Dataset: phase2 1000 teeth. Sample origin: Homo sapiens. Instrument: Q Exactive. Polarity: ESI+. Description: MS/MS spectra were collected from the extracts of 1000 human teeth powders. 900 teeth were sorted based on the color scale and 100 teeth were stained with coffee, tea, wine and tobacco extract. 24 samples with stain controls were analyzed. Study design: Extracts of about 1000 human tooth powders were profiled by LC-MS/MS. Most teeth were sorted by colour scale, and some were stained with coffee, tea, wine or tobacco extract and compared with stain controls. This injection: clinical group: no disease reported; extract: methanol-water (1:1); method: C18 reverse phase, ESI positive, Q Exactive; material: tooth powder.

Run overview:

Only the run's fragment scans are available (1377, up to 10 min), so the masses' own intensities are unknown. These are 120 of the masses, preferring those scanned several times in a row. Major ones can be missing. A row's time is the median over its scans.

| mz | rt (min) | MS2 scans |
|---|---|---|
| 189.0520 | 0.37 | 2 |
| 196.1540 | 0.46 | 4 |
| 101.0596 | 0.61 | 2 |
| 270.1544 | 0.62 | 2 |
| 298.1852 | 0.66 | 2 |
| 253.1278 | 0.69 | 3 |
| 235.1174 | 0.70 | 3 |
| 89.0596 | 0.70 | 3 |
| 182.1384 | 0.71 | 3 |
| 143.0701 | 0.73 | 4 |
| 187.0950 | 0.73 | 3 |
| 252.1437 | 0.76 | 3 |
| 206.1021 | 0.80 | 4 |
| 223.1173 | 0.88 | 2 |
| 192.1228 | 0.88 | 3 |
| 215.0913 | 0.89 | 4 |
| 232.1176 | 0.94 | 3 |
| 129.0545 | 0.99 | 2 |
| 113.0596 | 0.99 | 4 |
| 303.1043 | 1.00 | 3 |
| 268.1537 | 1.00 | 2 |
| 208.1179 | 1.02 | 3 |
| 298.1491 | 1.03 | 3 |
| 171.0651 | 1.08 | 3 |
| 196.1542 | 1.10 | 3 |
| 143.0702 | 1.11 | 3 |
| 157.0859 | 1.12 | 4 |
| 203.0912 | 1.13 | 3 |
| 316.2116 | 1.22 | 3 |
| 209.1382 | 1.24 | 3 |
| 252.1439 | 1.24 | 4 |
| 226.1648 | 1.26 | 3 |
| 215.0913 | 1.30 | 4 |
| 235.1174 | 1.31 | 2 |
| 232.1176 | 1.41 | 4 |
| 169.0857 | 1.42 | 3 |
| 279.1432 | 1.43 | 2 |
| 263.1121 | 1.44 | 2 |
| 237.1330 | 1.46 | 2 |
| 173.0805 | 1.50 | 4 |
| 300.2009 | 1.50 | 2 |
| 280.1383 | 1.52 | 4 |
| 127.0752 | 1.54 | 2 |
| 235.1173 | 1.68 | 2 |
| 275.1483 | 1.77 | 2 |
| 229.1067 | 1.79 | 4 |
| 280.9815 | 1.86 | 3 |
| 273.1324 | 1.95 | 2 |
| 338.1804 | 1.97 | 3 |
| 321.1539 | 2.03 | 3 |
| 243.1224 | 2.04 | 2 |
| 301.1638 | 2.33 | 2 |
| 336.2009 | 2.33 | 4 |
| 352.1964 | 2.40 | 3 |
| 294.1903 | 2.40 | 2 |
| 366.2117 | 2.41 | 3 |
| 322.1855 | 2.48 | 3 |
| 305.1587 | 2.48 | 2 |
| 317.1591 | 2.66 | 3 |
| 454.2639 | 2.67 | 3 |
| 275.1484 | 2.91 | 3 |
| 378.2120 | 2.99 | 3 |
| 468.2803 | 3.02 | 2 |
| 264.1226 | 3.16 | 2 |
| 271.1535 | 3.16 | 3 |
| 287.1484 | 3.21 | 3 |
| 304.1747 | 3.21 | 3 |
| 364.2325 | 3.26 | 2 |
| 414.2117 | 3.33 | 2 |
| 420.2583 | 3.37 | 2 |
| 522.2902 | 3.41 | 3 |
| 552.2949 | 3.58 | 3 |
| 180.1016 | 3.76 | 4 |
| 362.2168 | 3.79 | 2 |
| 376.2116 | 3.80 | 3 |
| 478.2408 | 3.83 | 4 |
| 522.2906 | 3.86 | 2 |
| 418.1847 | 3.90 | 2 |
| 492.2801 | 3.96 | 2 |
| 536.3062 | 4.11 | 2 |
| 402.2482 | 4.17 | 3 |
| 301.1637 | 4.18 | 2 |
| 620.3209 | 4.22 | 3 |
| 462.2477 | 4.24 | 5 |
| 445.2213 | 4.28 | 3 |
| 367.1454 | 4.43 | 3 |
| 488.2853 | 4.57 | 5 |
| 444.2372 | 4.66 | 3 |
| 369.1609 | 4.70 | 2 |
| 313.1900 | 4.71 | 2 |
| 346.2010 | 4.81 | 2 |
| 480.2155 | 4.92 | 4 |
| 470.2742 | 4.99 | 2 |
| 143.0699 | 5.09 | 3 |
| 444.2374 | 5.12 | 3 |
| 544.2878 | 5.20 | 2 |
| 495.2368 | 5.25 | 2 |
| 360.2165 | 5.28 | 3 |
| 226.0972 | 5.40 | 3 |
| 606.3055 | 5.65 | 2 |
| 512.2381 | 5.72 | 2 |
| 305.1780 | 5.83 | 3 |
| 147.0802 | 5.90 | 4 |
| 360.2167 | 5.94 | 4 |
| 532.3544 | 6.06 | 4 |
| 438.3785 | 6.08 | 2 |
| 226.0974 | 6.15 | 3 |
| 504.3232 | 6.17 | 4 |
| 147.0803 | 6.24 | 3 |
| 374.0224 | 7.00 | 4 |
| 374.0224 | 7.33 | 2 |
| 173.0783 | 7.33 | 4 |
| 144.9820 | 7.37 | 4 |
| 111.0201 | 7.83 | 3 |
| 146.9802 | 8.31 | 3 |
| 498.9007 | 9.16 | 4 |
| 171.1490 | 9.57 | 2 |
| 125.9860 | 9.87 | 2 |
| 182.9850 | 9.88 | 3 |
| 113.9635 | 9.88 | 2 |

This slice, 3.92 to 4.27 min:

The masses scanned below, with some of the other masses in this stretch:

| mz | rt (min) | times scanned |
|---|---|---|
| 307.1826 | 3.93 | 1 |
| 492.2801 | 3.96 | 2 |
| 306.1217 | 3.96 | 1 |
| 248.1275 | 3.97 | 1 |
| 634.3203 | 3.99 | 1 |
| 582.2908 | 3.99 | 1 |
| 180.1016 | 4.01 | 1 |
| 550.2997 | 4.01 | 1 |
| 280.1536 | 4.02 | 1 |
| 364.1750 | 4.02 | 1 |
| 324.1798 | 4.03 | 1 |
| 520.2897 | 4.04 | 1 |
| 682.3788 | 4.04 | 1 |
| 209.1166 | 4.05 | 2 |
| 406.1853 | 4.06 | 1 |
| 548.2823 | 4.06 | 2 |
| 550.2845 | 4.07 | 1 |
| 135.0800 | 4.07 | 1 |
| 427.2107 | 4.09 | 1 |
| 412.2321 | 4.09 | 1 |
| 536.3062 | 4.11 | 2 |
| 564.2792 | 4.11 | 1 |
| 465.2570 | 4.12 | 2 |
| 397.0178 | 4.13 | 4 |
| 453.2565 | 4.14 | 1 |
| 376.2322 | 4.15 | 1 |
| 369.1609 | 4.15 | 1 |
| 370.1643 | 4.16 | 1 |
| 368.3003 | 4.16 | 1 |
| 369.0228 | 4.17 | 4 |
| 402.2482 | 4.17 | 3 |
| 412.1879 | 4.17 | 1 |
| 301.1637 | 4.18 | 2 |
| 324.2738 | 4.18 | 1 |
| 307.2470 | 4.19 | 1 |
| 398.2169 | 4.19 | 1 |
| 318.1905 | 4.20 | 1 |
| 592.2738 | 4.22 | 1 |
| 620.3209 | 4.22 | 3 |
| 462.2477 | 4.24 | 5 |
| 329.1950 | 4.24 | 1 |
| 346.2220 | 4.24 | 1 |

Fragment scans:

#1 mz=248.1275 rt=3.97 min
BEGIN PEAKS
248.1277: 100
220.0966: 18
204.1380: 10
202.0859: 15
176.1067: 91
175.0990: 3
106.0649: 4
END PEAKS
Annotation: C14H18NO3+; most likely C14H17NO3 as [M+H]+. No structure assigned. (p = 0.97).
Candidates for C14H17NO3 [M+H]+, with the chance of each: 36% ethyl 4-(cyclobutanecarbonylamino)benzoate, CCOC(=O)c1ccc(NC(=O)C2CCC2)cc1; 5% ethyl 1,3-dimethyl-2-oxo-3,4-dihydroquinoline-6-carboxylate, CCOC(=O)c1ccc2c(c1)CC(C)C(=O)N2C; 4% ethyl 4-(4-methyl-2-oxopyrrolidin-1-yl)benzoate, CCOC(=O)c1ccc(N2CC(C)CC2=O)cc1; 55% something else
Assigned peaks: 248.1277 C14H18NO3+ (precursor); 220.0966 C12H14NO3+ (loss of C2H4); 204.1380 C13H18NO+ (loss of CO2); 202.0859 C12H12NO2+ (loss of C2H6O); 176.1067 C11H14NO+ (loss of C3H4O2); 106.0649 C7H8N+

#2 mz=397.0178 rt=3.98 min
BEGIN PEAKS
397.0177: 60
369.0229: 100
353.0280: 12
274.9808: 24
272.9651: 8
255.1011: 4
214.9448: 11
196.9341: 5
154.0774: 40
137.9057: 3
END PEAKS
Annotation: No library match. Ranked ion formulas (unconfirmed): C19H14BrN2O3+, score 0.38. Neutral losses: CO to 369.0229, CO2 to 353.0280.

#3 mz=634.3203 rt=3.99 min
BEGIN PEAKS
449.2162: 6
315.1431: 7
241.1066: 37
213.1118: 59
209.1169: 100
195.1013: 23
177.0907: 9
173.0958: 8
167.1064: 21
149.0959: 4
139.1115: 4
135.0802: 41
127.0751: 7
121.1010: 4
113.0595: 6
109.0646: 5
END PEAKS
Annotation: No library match. Ranked ion formulas (unconfirmed): C33H48NO11+, score 0.52. Top candidate: [M+NH4]+ of C33H44O11. Under C33H48NO11+: peaks explained: 449.2162 C24H33O8+, 315.1431 C15H23O7+, 241.1066 C12H17O5+, 213.1118 C11H17O4+, 209.1169 C12H17O3+, 195.1013 C11H15O3+, 177.0907 C11H13O2+, 173.0958 C12H13O+, 167.1064 C10H15O2+, 149.0959 C10H13O+, 139.1115 C9H15O+, 135.0802 C9H11O+, 127.0751 C7H11O2+, 121.1010 C9H13+, 113.0595 C6H9O2+, 109.0646 C7H9O+.

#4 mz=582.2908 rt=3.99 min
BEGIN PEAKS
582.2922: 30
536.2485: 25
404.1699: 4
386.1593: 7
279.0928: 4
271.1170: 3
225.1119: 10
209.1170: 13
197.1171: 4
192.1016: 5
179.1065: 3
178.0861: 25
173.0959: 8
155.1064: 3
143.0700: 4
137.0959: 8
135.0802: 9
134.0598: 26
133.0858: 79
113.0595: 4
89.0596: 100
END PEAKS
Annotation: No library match. Ranked ion formulas (unconfirmed): C29H44NO11+, score 0.77. Top candidate: [M+NH4]+ of C29H40O11. Under C29H44NO11+: assigned ions: 536.2485 C27H38NO10+, 225.1119 C12H17O4+, 209.1170 C12H17O3+, 197.1171 C11H17O3+, 192.1016 C11H14NO2+, 178.0861 C10H12NO2+, 173.0959 C12H13O+, 137.0959 C9H13O+, 135.0802 C9H11O+, 133.0858 C6H13O3+, 113.0595 C6H9O2+, 89.0596 C4H9O2+. Neutral losses: C2H6O to 536.2485.

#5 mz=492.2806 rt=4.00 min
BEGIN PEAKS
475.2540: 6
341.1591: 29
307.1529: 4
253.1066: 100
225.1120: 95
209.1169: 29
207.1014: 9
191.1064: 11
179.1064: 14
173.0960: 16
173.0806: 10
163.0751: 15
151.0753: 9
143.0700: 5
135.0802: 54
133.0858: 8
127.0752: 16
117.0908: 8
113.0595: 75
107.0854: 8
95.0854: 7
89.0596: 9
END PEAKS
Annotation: Ion formula probably C23H42NO10+. This spectrum alone may not be enough to confirm it. (p = 0.65).
Candidates for C23H38O10 [M+NH4]+, with the chance of each: 43% O=C(OCCOCCOCCOCCOCCOCCOCCOCCO)c1ccccc1; 57% something else
Assigned peaks: 475.2540 C23H39O10+ (loss of NH3); 253.1066 C13H17O5+; 225.1120 C12H17O4+; 209.1169 C12H17O3+; 207.1014 C12H15O3+; 191.1064 C12H15O2+; 179.1064 C11H15O2+; 173.0960 C12H13O+; 173.0806 C8H13O4+; 163.0751 C10H11O2+; 151.0753 C9H11O2+; 143.0700 C7H11O3+; 135.0802 C9H11O+; 133.0858 C6H13O3+; 127.0752 C7H11O2+; 117.0908 C6H13O2+; 113.0595 C6H9O2+; 107.0854 C8H11+; 95.0854 C7H11+; 89.0596 C4H9O2+

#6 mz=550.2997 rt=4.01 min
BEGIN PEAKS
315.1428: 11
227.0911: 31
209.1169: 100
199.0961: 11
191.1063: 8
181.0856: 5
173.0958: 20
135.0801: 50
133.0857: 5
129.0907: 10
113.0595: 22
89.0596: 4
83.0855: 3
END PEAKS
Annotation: Ion formula probably C29H44NO9+. (p = 0.54).
Assigned peaks: 315.1428 C15H23O7+; 227.0911 C11H15O5+; 209.1169 C12H17O3+; 199.0961 C10H15O4+; 191.1063 C12H15O2+; 181.0856 C10H13O3+; 173.0958 C12H13O+; 135.0801 C9H11O+; 133.0857 C6H13O3+; 129.0907 C7H13O2+; 113.0595 C6H9O2+

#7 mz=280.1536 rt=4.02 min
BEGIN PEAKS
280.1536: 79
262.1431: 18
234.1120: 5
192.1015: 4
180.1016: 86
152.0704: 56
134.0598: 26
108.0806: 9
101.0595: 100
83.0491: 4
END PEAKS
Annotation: Composition C15H22NO4+; not identified further. (p = 0.99). Likely class: Benzene and substituted derivatives.
Assigned peaks: 280.1536 C15H22NO4+ (precursor); 262.1431 C15H20NO3+ (loss of H2O); 234.1120 C13H16NO3+ (loss of C2H6O); 192.1015 C11H14NO2+ (loss of C4H8O2); 180.1016 C10H14NO2+; 152.0704 C8H10NO2+; 134.0598 C8H8NO+; 108.0806 C7H10N+; 101.0595 C5H9O2+; 83.0491 C5H7O+

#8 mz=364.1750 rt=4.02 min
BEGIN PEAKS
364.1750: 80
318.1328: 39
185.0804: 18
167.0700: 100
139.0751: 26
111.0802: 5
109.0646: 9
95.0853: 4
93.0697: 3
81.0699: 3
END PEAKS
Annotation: Composition C19H26NO6+; not identified further. (p = 1.00).
Assigned peaks: 364.1750 C19H26NO6+ (precursor); 318.1328 C17H20NO5+ (loss of C2H6O); 185.0804 C9H13O4+; 167.0700 C9H11O3+; 139.0751 C8H11O2+; 111.0802 C7H11O+; 109.0646 C7H9O+; 95.0853 C7H11+

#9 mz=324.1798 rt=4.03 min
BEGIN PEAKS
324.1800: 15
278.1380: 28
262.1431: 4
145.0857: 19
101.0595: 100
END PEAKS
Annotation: Composition C17H26NO5+; not identified further. (p = 0.99).
Assigned peaks: 324.1800 C17H26NO5+ (precursor); 278.1380 C15H20NO4+ (loss of C2H6O); 262.1431 C15H20NO3+ (loss of C2H6O2); 145.0857 C7H13O3+; 101.0595 C5H9O2+

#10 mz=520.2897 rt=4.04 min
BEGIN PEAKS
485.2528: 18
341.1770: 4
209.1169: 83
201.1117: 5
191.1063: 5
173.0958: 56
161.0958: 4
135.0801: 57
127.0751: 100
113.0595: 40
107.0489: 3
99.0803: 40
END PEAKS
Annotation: C28H42NO8+; most likely C28H38O8 as [M+NH4]+. No structure assigned. (p = 0.99). Likely class: Benzene and substituted derivatives.
Assigned peaks: 485.2528 C28H37O7+ (loss of H2O + NH3); 209.1169 C12H17O3+; 201.1117 C10H17O4+; 191.1063 C12H15O2+; 173.0958 C12H13O+; 161.0958 C11H13O+; 135.0801 C9H11O+; 127.0751 C7H11O2+; 113.0595 C6H9O2+; 99.0803 C6H11O+

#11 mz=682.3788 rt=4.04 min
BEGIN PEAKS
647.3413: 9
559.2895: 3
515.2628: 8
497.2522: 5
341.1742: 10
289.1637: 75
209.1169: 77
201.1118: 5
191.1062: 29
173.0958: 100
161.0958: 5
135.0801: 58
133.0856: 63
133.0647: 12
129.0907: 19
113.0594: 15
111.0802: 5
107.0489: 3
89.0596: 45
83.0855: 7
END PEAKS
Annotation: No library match. Ranked ion formulas (unconfirmed): C35H56NO12+, score 0.74. Top candidate: [M+NH4]+ of C35H52O12. Under C35H56NO12+: fragment formulas: 647.3413 C35H51O11+, 341.1742 C21H25O4+, 289.1637 C14H25O6+, 209.1169 C12H17O3+, 201.1118 C10H17O4+, 191.1062 C12H15O2+, 173.0958 C12H13O+, 161.0958 C11H13O+, 135.0801 C9H11O+, 133.0856 C6H13O3+, 133.0647 C9H9O+, 129.0907 C7H13O2+, 113.0594 C6H9O2+, 111.0802 C7H11O+, 89.0596 C4H9O2+, 83.0855 C6H11+.

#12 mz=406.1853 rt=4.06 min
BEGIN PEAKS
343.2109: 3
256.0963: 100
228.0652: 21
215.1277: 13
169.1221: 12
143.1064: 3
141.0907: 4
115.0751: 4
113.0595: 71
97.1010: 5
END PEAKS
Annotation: Ion formula probably C21H28NO7+. (p = 0.68).
Assigned peaks: 256.0963 C15H14NO3+; 228.0652 C13H10NO3+; 215.1277 C11H19O4+; 169.1221 C10H17O2+; 115.0751 C6H11O2+; 113.0595 C6H9O2+; 97.1010 C7H13+

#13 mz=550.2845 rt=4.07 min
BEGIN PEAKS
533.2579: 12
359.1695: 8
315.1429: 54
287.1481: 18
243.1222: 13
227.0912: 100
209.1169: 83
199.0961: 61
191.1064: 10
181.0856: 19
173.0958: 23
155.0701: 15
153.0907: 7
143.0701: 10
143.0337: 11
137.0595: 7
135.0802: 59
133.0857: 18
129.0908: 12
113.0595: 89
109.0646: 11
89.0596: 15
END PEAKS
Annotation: C25H44NO12+; most likely C25H40O12 as [M+NH4]+. No structure assigned. (p = 0.92).
Assigned peaks: 533.2579 C25H41O12+ (loss of NH3); 359.1695 C17H27O8+; 315.1429 C15H23O7+; 287.1481 C14H23O6+; 243.1222 C12H19O5+; 227.0912 C11H15O5+; 209.1169 C12H17O3+; 199.0961 C10H15O4+; 191.1064 C12H15O2+; 181.0856 C10H13O3+; 173.0958 C12H13O+; 155.0701 C8H11O3+; 153.0907 C9H13O2+; 143.0701 C7H11O3+; 143.0337 C6H7O4+; 137.0595 C8H9O2+; 135.0802 C9H11O+; 133.0857 C6H13O3+; 129.0908 C7H13O2+; 113.0595 C6H9O2+; 109.0646 C7H9O+; 89.0596 C4H9O2+

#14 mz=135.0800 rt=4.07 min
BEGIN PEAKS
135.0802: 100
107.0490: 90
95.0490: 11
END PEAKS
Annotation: Composition C9H11O+; not identified further. (p = 1.00).
Assigned peaks: 135.0802 C9H11O+ (precursor); 107.0490 C7H7O+ (loss of C2H4); 95.0490 C6H7O+ (loss of C3H4)

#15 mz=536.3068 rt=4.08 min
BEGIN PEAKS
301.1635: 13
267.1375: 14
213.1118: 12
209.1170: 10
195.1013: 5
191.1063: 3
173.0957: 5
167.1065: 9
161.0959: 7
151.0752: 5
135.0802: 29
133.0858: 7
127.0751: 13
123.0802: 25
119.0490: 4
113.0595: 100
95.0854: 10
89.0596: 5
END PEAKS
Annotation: C25H46NO11+; most likely C25H42O11 as [M+NH4]+. No structure assigned. (p = 0.73).
Assigned peaks: 301.1635 C15H25O6+; 267.1375 C18H19O2+; 213.1118 C11H17O4+; 209.1170 C12H17O3+; 195.1013 C11H15O3+; 173.0957 C12H13O+; 167.1065 C10H15O2+; 161.0959 C11H13O+; 151.0752 C9H11O2+; 135.0802 C9H11O+; 133.0858 C6H13O3+; 127.0751 C7H11O2+; 123.0802 C8H11O+; 119.0490 C8H7O+; 113.0595 C6H9O2+; 95.0854 C7H11+; 89.0596 C4H9O2+

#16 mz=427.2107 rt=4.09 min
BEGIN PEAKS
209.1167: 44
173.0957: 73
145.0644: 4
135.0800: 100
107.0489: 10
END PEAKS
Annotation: Composition C25H31O6+; not identified further. (p = 0.98). Likely class: Benzene and substituted derivatives.
Assigned peaks: 209.1167 C12H17O3+; 173.0957 C12H13O+; 135.0800 C9H11O+; 107.0489 C7H7O+

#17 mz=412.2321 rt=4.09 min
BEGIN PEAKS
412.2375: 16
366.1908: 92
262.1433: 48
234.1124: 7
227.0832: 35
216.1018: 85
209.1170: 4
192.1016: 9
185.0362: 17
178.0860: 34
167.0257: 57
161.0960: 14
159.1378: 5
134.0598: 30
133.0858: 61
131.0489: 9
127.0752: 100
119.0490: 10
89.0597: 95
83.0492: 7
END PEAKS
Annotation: C21H34NO7+; most likely C21H33NO7 as [M+H]+. No structure assigned. (p = 0.77).
Assigned peaks: 366.1908 C19H28NO6+ (loss of C2H6O); 262.1433 C15H20NO3+; 234.1124 C13H16NO3+; 216.1018 C13H14NO2+; 192.1016 C11H14NO2+; 178.0860 C10H12NO2+; 161.0960 C11H13O+; 159.1378 C9H19O2+; 134.0598 C8H8NO+; 133.0858 C6H13O3+; 131.0489 C9H7O+; 127.0752 C7H11O2+; 119.0490 C8H7O+; 89.0597 C4H9O2+; 83.0492 C5H7O+

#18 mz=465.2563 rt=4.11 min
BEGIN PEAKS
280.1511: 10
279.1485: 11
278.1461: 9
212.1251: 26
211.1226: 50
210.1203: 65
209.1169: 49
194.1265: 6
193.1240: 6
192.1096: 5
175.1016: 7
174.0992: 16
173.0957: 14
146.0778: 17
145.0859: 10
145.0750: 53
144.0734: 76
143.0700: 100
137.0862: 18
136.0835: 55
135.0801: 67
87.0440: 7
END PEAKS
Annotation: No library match. No formula scored well. By mass alone: 145.0859 C7H13O3+, 143.0700 C7H11O3+, 135.0801 C9H11O+, 87.0440 C4H7O2+.

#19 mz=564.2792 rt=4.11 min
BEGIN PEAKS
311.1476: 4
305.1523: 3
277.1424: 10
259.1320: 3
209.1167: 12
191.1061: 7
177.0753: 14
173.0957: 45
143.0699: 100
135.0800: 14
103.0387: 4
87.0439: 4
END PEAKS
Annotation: C29H42NO10+; most likely C29H38O10 as [M+NH4]+. No structure assigned. (p = 0.99).
Assigned peaks: 277.1424 C16H21O4+; 209.1167 C12H17O3+; 191.1061 C12H15O2+; 177.0753 C7H13O5+; 173.0957 C12H13O+; 143.0699 C7H11O3+; 135.0800 C9H11O+; 87.0439 C4H7O2+

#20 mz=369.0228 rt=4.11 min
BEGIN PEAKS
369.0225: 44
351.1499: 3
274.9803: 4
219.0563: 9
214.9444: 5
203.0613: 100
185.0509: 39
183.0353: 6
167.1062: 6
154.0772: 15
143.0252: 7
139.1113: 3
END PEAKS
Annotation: Reads as inorganic or metal-containing ion. A better scan would help confirm this. (p = 0.78)

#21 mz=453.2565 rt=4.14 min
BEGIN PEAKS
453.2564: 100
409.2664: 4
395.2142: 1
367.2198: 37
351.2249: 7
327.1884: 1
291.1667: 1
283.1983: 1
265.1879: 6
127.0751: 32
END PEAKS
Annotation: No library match. No formula scored well. Neutral losses: CO2 to 409.2664. By mass alone: 127.0751 C7H11O2+.

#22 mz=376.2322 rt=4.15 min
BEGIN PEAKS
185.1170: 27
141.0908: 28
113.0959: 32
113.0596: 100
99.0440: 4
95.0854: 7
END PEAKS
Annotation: Composition C18H34NO7+; not identified further. (p = 0.99).
Assigned peaks: 185.1170 C10H17O3+; 141.0908 C8H13O2+; 113.0959 C7H13O+; 113.0596 C6H9O2+; 99.0440 C5H7O2+; 95.0854 C7H11+

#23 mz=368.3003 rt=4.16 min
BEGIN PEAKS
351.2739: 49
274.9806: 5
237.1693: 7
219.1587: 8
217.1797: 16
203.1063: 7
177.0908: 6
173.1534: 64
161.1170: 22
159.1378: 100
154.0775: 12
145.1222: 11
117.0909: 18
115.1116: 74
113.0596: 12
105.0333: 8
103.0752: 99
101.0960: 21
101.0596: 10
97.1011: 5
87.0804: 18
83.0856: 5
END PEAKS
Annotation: C18H42NO6+; most likely C18H38O6 as [M+NH4]+. No structure assigned. (p = 0.90). Likely class: Organooxygen compounds.
Assigned peaks: 351.2739 C18H39O6+ (loss of NH3); 237.1693 C11H25O5+; 173.1534 C10H21O2+; 161.1170 C8H17O3+; 159.1378 C9H19O2+; 145.1222 C8H17O2+; 117.0909 C6H13O2+; 115.1116 C7H15O+; 113.0596 C6H9O2+; 105.0333 C7H5O+; 103.0752 C5H11O2+; 101.0960 C6H13O+; 101.0596 C5H9O2+; 97.1011 C7H13+; 87.0804 C5H11O+; 83.0856 C6H11+

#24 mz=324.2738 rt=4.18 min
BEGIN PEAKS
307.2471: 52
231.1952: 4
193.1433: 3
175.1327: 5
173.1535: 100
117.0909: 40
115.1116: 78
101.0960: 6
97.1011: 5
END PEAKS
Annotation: C16H38NO5+; most likely C16H34O5 as [M+NH4]+. No structure assigned. (p = 0.99).
Candidates for C16H34O5 [M+NH4]+, with the chance of each: 45% CCCCOCC(C)OCC(C)OCC(C)OCC(C)O; 16% 3-[3-[3-(3-butoxypropoxy)propoxy]propoxy]propan-1-ol, CCCCOCCCOCCCOCCCOCCCO; 4% 2-[2-[2-(2-butoxypropoxy)propoxy]propoxy]propan-1-ol, CCCCOC(C)COC(C)COC(C)COC(C)CO; 35% something else
Assigned peaks: 307.2471 C16H35O5+ (loss of NH3); 231.1952 C13H27O3+; 175.1327 C9H19O3+; 173.1535 C10H21O2+; 117.0909 C6H13O2+; 115.1116 C7H15O+; 101.0960 C6H13O+; 97.1011 C7H13+

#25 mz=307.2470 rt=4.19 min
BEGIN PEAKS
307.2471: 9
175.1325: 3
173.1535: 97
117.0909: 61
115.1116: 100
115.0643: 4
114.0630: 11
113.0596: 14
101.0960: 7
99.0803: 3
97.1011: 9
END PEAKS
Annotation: Appears at about the same time as scan 24, and the two masses fit one molecule, C16H34O5, as [M+NH4]+ there and [M+H]+ here. So this ion is probably C16H35O5+.
Assigned peaks: 307.2471 C16H35O5+ (precursor); 173.1535 C10H21O2+; 117.0909 C6H13O2+; 115.1116 C7H15O+; 113.0596 C6H9O2+; 101.0960 C6H13O+; 97.1011 C7H13+

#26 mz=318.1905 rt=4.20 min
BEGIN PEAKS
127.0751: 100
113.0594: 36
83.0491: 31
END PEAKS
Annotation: C15H28NO6+; most likely C15H24O6 as [M+NH4]+. No structure assigned. (p = 0.97).
Candidates for C15H24O6 [M+NH4]+, with the chance of each: 21% C=C(C)C(=O)OCCOCCOCCOC(=O)C(C)=CC (in silico); 79% something else
Assigned peaks: 127.0751 C7H11O2+; 113.0594 C6H9O2+; 83.0491 C5H7O+

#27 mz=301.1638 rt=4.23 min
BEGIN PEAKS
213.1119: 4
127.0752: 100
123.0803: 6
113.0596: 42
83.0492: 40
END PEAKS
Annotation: C15H25O6+; most likely C15H24O6 as [M+H]+. No structure assigned. (p = 0.90).
Candidates for C15H24O6 [M+H]+, with the chance of each: 20% C=C(C)C(=O)OCCOCCOCCOC(=O)C(C)=CC (in silico); 80% something else
Assigned peaks: 127.0752 C7H11O2+; 123.0803 C8H11O+; 113.0596 C6H9O2+; 83.0492 C5H7O+

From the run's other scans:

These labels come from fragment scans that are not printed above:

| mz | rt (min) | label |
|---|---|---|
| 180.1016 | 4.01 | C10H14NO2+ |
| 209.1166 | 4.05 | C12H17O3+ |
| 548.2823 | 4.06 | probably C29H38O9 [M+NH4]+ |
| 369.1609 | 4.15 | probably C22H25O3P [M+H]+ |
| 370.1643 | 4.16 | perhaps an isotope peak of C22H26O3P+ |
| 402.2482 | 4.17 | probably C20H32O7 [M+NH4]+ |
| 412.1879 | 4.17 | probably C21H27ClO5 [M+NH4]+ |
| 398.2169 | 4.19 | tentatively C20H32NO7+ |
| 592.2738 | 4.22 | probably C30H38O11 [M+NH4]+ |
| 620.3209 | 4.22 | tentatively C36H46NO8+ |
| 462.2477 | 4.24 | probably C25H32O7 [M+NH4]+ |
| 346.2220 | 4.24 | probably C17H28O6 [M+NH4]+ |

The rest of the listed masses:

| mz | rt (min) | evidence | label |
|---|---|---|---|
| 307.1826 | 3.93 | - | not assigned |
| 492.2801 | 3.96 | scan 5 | tentatively C23H42NO10+ |
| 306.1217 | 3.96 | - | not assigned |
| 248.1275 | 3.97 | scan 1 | probably C14H17NO3 [M+H]+ |
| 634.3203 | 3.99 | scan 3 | not assigned |
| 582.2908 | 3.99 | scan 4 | not assigned |
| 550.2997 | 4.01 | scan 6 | tentatively C29H44NO9+ |
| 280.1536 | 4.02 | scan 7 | C15H22NO4+ |
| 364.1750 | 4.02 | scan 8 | C19H26NO6+ |
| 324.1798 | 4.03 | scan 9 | C17H26NO5+ |
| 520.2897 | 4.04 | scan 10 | probably C28H38O8 [M+NH4]+ |
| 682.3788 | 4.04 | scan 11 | not assigned |
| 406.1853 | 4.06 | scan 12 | tentatively C21H28NO7+ |
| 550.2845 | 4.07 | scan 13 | probably C25H40O12 [M+NH4]+ |
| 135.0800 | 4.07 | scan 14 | C9H11O+ |
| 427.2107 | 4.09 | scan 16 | C25H31O6+ |
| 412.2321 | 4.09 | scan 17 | probably C21H33NO7 [M+H]+ |
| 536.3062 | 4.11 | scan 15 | probably C25H42O11 [M+NH4]+ |
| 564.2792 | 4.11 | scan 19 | probably C29H38O10 [M+NH4]+ |
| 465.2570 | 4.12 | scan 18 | not assigned |
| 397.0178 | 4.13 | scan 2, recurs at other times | not assigned (perhaps background, or a peak's tail) |
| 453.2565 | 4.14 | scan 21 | not assigned |
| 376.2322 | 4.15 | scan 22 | C18H34NO7+ |
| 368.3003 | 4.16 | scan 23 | probably C18H38O6 [M+NH4]+ |
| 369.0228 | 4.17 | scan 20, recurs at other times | probably an inorganic or metal-containing ion (perhaps background, or a peak's tail) |
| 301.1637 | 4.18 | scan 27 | probably C15H24O6 [M+H]+ |
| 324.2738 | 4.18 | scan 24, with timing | probably [M+NH4]+ of the molecule that gives 307.2470 (C16H34O5) |
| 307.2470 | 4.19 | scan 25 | probably C16H34O5 [M+H]+ |
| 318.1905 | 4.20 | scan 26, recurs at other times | probably C15H24O6 [M+NH4]+ (perhaps background, or a peak's tail) |
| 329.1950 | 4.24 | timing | probably [M+H]+ of the molecule that gives 346.2220 (C17H28O6) |

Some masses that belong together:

- At 4.19 min, 2 masses probably come from one molecule, C16H34O5: 307.2470 [M+H]+ and 324.2738 [M+NH4]+.
- At 4.24 min, 2 masses probably come from one molecule, C17H28O6: 346.2220 [M+NH4]+ and 329.1950 [M+H]+.